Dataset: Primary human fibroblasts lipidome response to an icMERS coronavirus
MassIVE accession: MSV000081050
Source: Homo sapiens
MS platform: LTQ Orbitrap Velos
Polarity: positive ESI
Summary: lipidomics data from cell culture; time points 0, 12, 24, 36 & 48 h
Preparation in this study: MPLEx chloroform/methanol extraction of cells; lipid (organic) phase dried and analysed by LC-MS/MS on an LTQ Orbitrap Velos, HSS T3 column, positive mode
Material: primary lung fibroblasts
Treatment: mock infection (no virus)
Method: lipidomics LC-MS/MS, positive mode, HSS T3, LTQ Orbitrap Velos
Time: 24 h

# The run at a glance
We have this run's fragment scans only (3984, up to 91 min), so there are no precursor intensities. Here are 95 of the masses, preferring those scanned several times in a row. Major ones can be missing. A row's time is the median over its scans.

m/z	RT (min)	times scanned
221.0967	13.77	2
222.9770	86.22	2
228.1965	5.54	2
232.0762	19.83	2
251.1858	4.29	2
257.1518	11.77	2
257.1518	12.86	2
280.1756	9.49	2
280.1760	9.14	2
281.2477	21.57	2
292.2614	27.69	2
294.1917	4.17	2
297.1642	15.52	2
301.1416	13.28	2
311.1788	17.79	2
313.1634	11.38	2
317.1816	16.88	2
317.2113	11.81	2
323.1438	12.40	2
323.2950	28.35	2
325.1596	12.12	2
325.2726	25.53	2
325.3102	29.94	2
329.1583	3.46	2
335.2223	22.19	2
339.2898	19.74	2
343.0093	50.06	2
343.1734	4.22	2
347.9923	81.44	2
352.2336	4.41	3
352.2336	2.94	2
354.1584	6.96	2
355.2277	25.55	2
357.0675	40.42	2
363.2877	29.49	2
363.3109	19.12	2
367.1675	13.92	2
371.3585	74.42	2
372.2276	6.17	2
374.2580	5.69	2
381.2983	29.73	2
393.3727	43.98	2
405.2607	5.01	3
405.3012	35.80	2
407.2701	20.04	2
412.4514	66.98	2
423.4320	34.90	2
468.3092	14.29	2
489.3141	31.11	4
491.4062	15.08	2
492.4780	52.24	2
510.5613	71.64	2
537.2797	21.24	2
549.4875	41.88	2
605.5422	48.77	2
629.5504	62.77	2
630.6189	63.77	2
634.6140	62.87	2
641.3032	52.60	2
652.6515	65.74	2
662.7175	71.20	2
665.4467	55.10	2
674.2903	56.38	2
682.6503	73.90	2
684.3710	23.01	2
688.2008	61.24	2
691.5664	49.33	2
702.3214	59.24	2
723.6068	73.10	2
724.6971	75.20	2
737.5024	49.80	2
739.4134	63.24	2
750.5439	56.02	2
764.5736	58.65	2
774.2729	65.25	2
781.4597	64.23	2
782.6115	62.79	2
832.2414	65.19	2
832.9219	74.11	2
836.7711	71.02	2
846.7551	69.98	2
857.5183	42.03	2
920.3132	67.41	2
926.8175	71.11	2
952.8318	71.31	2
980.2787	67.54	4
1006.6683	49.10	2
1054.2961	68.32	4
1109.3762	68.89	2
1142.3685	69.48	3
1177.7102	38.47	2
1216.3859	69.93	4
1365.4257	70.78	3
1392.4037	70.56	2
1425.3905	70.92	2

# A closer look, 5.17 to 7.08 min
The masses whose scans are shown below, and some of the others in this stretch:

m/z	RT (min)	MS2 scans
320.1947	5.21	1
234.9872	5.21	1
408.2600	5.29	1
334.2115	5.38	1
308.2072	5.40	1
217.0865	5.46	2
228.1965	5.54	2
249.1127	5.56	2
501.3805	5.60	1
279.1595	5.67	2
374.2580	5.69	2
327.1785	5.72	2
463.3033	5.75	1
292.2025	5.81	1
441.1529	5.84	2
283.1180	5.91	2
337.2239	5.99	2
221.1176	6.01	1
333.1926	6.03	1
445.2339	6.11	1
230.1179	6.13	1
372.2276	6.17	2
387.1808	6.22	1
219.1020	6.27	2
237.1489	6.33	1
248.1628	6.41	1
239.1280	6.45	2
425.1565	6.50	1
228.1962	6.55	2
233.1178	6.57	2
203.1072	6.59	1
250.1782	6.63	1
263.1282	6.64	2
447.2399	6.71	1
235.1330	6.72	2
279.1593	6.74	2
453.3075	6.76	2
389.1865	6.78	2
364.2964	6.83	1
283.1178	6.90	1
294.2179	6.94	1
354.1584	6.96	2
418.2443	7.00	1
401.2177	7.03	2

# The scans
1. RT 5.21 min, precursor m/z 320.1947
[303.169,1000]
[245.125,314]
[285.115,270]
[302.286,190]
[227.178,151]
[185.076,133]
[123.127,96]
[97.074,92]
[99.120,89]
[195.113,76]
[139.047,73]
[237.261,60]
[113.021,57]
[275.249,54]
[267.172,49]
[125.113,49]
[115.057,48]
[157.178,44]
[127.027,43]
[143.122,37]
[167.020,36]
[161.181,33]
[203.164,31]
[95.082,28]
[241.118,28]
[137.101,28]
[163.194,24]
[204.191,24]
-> Mass differences fit NH3 to 303.169. Tentative formulas, best first: C15H27N3NaO3+, score 0.12.

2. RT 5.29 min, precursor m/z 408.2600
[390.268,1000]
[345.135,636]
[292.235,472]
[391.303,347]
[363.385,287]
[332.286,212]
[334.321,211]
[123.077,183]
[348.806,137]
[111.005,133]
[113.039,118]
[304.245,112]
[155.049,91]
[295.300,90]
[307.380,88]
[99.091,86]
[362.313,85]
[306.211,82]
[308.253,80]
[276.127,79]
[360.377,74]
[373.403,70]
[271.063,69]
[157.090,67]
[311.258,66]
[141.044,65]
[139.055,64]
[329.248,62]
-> Low-mass fragments fit 139.055 C11H7+, 113.039 C9H5+.

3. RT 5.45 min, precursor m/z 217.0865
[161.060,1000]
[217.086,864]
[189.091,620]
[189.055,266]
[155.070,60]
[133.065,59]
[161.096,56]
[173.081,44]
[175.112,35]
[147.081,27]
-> Ion formula C13H13O3+; adduct and structure open.
Peak assignments: 133.065: C9H9O+ (loss of C4H4O2); 161.060: C10H9O2+ (loss of C3H4O); 161.096: C11H13O+ (loss of C2O2); 189.055: C11H9O3+ (loss of C2H4); 189.091: C12H13O2+ (loss of CO); 217.086: precursor

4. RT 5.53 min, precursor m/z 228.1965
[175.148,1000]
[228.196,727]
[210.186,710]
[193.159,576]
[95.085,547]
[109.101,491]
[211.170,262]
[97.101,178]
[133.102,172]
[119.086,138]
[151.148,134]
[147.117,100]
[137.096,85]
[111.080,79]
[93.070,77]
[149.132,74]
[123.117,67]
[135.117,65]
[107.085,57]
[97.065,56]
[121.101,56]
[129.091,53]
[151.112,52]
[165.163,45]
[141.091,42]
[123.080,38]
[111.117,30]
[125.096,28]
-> Ion formula C13H26NO2+; adduct and structure open.
Peak assignments: 93.070: C7H9+; 95.085: C7H11+; 97.065: C6H9O+; 97.101: C7H13+; 107.085: C8H11+; 109.101: C8H13+; 111.080: C7H11O+; 119.086: C9H11+; 121.101: C9H13+; 123.117: C9H15+; 129.091: C7H13O2+ (loss of C6H13N); 133.102: C10H13+; 135.117: C10H15+; 141.091: C8H13O2+ (loss of C5H13N); 147.117: C11H15+; 149.132: C11H17+; 151.112: C10H15O+; 151.148: C11H19+ (loss of C2H7NO2); 165.163: C12H21+ (loss of CH5NO2); 175.148: C13H19+ (loss of 2 H2O + NH3); 193.159: C13H21O+ (loss of H2O + NH3); 210.186: C13H24NO+ (loss of H2O); 211.170: C13H23O2+ (loss of NH3); 228.196: precursor

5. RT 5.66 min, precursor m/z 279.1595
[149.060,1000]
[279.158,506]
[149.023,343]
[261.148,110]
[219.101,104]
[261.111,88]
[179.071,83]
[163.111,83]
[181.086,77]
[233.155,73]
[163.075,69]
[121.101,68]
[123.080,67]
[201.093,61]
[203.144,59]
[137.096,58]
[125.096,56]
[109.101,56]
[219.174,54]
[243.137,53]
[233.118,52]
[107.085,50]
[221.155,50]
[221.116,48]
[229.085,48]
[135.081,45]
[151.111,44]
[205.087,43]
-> Ion formula C16H23O4+; adduct and structure open.
Peak assignments: 107.085: C8H11+; 109.101: C8H13+; 121.101: C9H13+; 123.080: C8H11O+; 125.096: C8H13O+; 135.081: C9H11O+; 137.096: C9H13O+; 149.023: C8H5O3+; 149.060: C9H9O2+; 163.075: C10H11O2+; 163.111: C11H15O+; 179.071: C10H11O3+; 181.086: C10H13O3+ (loss of C6H10O); 203.144: C14H19O+ (loss of C2H4O3); 205.087: C12H13O3+ (loss of C4H10O); 219.101: C13H15O3+ (loss of C3H8O); 233.118: C14H17O3+ (loss of C2H6O); 233.155: C15H21O2+ (loss of CH2O2); 243.137: C16H19O2+ (loss of 2 H2O); 261.148: C16H21O3+ (loss of H2O); 279.158: precursor

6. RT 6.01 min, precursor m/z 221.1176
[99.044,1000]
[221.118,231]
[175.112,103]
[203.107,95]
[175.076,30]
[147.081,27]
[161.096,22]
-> Likely formula C13H16O3 ([M+H]+, ion C13H17O3+).
Chance of each structure for C13H16O3 [M+H]+: 5-(4-ethoxyphenyl)-5-methyloxolan-2-one, CCOc1ccc(C2(C)CCC(=O)O2)cc1: 0.10; 1-(4-ethoxyphenyl)pentane-1,4-dione, CCOc1ccc(C(=O)CCC(C)=O)cc1: 0.04; none of these: 0.86
Peak assignments: 99.044: C5H7O2+; 175.112: C12H15O+ (loss of CH2O2); 203.107: C13H15O2+ (loss of H2O); 221.118: precursor

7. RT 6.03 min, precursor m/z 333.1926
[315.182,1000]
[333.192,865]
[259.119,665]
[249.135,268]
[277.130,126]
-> Likely formula C17H24N4O3 ([M+H]+, ion C17H25N4O3+).
Chance of each structure for C17H24N4O3 [M+H]+: CN(C)c1cc2c(cc1NC(=O)C(C)(C)C)n(C)c(=O)c(=O)n2C: 0.13; CC(C)c1cnc2c(c1NC(=O)C(C)(C)C)c(=O)n(C)c(=O)n2C: 0.07; CCCc1cnc2c(c1NC(=O)C(C)(C)C)c(=O)n(C)c(=O)n2C: 0.05; none of these: 0.75
Peak assignments: 249.135: C12H17N4O2+ (loss of C5H8O); 259.119: C13H15N4O2+ (loss of C4H10O); 277.130: C13H17N4O3+ (loss of C4H8); 315.182: C17H23N4O2+ (loss of H2O); 333.192: precursor

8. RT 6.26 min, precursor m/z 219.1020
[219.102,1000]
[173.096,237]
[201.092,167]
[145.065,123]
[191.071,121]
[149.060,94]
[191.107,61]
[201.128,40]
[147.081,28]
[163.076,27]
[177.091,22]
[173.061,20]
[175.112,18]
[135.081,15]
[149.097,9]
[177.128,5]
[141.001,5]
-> Ion formula C13H15O3+; adduct and structure open.
Peak assignments: 135.081: C9H11O+ (loss of C4H4O2); 145.065: C10H9O+ (loss of C3H6O2); 147.081: C10H11O+ (loss of C3H4O2); 149.060: C9H9O2+ (loss of C4H6O); 163.076: C10H11O2+ (loss of C3H4O); 173.061: C11H9O2+ (loss of C2H6O); 173.096: C12H13O+ (loss of CH2O2); 175.112: C12H15O+ (loss of CO2); 177.091: C11H13O2+ (loss of C2H2O); 191.071: C11H11O3+ (loss of C2H4); 191.107: C12H15O2+ (loss of CO); 201.092: C13H13O2+ (loss of H2O); 219.102: precursor

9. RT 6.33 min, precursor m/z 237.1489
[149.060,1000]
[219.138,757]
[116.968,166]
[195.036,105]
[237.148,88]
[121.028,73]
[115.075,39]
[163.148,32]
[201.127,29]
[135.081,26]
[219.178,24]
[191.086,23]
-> Ion formula C14H21O3+; adduct and structure open.
Peak assignments: 121.028: C7H5O2+; 149.060: C9H9O2+ (loss of C5H12O); 219.138: C14H19O2+ (loss of H2O); 237.148: precursor

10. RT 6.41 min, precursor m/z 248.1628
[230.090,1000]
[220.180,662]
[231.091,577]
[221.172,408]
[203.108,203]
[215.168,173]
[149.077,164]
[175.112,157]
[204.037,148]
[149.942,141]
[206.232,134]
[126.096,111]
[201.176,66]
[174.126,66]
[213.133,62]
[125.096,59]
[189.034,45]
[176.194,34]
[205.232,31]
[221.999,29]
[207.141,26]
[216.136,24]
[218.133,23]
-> Best ion formula, uncertain: C13H23NNaO2+. This ion alone may not settle the call. Much of the strong signal is not assigned to this ion.

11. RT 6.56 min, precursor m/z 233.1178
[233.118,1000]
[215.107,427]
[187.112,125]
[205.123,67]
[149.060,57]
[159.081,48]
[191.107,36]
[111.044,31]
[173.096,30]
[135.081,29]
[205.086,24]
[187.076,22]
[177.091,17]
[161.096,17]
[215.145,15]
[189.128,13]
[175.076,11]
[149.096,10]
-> Ion formula C14H17O3+; adduct and structure open.
Peak assignments: 111.044: C6H7O2+; 135.081: C9H11O+ (loss of C5H6O2); 149.060: C9H9O2+ (loss of C5H8O); 159.081: C11H11O+ (loss of C3H6O2); 173.096: C12H13O+ (loss of C2H4O2); 187.076: C12H11O2+ (loss of C2H6O); 187.112: C13H15O+ (loss of CH2O2); 191.107: C12H15O2+ (loss of C2H2O); 205.086: C12H13O3+ (loss of C2H4); 205.123: C13H17O2+ (loss of CO); 215.107: C14H15O2+ (loss of H2O); 233.118: precursor

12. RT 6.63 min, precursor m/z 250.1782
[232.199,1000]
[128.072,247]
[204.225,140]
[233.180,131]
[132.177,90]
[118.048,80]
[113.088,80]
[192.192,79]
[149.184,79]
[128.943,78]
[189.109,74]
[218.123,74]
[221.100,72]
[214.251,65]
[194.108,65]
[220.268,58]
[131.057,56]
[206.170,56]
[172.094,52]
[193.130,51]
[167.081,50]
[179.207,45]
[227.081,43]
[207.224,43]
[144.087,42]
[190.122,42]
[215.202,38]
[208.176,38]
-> Best ion formula, uncertain: C13H25NNaO2+. This ion alone may not settle the call. Much of the strong signal is not assigned to this ion.

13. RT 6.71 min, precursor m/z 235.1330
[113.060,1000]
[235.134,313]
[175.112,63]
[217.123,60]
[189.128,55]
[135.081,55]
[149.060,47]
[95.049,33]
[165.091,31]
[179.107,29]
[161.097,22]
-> Ion formula C14H19O3+; adduct and structure open.
Peak assignments: 113.060: C6H9O2+; 135.081: C9H11O+; 149.060: C9H9O2+ (loss of C5H10O); 175.112: C12H15O+ (loss of C2H4O2); 189.128: C13H17O+ (loss of CH2O2); 217.123: C14H17O2+ (loss of H2O); 235.134: precursor

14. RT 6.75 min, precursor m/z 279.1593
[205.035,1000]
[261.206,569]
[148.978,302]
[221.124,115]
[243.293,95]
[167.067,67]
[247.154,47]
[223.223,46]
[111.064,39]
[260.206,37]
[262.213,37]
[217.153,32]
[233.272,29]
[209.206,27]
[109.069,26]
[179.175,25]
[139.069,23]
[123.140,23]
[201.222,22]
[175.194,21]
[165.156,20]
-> Best ion formula, uncertain: C16H23O4+. Much of the strong signal is not assigned to this ion.

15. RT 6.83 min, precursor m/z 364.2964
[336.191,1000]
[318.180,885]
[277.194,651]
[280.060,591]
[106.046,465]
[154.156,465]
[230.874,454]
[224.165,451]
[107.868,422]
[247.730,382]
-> Best ion formula, uncertain: C21H38N3O2+. A better scan would help confirm this.

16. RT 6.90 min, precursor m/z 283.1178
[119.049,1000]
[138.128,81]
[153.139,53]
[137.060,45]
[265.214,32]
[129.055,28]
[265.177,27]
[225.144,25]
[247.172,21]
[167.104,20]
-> Likely formula C14H18O6 ([M+H]+, ion C14H19O6+). A better scan would help confirm this.
Peak assignments: 119.049: C8H7O+; 137.060: C8H9O2+

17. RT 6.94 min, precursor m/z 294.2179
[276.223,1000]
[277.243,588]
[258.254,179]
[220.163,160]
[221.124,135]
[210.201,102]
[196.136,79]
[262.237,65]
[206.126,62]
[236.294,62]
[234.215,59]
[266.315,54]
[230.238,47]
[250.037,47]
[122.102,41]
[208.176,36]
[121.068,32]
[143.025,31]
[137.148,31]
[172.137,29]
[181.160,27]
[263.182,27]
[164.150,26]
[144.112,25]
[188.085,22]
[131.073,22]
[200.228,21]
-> Best ion formula, uncertain: C16H28N3O2+. A better scan would help confirm this. Much of the strong signal is not assigned to this ion.

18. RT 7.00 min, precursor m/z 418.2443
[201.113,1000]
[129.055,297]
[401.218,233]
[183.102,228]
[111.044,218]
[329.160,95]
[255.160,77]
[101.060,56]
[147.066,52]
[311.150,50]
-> Tentative: (AA-BD)2 cylic (C20H32O8, [M+NH4]+), O=C1CCCCC(=O)OCCCCOC(=O)CCCCC(=O)OCCCCO1, or a close isomer.
Peak assignments: 101.060: C5H9O2+; 111.044: C6H7O2+; 129.055: C6H9O3+; 147.066: C6H11O4+; 183.102: C10H15O3+; 201.113: C10H17O4+; 255.160: C14H23O4+; 401.218: C20H33O8+ (loss of NH3)

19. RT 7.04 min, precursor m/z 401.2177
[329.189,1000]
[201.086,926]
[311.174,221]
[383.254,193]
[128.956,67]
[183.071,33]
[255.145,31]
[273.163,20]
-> Elutes with scan 18, and together they fit one molecule, C20H32O8, as [M+NH4]+ there and [M+H]+ here. So this ion is probably C20H33O8+.

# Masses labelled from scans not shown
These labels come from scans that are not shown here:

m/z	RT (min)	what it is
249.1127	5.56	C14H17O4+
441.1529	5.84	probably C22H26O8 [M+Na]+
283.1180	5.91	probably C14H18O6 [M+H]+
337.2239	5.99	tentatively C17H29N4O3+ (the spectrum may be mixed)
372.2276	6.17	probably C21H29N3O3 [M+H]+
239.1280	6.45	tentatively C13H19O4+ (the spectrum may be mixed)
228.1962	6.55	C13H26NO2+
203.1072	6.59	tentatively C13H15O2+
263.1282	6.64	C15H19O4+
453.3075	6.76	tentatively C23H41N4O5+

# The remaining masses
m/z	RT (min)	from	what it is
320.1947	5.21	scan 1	unlabelled
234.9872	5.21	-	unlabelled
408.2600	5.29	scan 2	unlabelled
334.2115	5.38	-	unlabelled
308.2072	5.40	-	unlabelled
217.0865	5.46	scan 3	C13H13O3+
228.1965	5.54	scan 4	C13H26NO2+
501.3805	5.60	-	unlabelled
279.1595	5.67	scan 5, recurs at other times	C16H23O4+ (perhaps background, or a peak's tail)
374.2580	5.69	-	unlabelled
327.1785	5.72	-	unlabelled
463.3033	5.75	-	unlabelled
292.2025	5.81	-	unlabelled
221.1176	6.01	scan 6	probably C13H16O3 [M+H]+
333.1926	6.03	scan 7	probably C17H24N4O3 [M+H]+
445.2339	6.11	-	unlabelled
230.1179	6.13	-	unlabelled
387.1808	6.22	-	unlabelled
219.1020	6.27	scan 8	C13H15O3+
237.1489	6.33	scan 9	C14H21O3+
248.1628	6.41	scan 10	tentatively C13H23NNaO2+ (the spectrum may be mixed)
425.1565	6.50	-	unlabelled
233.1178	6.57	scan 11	C14H17O3+
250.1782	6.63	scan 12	tentatively C13H25NNaO2+ (the spectrum may be mixed)
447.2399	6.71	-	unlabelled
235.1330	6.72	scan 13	C14H19O3+
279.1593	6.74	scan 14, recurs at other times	tentatively C16H23O4+ (the spectrum may be mixed) (perhaps background, or a peak's tail)
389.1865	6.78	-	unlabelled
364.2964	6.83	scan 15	tentatively C21H38N3O2+
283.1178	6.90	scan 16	probably C14H18O6 [M+H]+
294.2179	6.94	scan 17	tentatively C16H28N3O2+ (the spectrum may be mixed)
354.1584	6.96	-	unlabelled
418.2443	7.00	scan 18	tentatively (AA-BD)2 cylic or an isomer, C20H32O8 [M+NH4]+, usually a lab contaminant
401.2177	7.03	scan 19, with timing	probably [M+H]+ of the molecule that gives 418.2443 (tentatively (AA-BD)2 cylic or an isomer), usually a lab contaminant

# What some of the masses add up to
- At 7.00 min, 2 masses probably come from one molecule, tentatively (AA-BD)2 cylic or an isomer (C20H32O8), usually a lab contaminant: 418.2443 [M+NH4]+ and 401.2177 [M+H]+.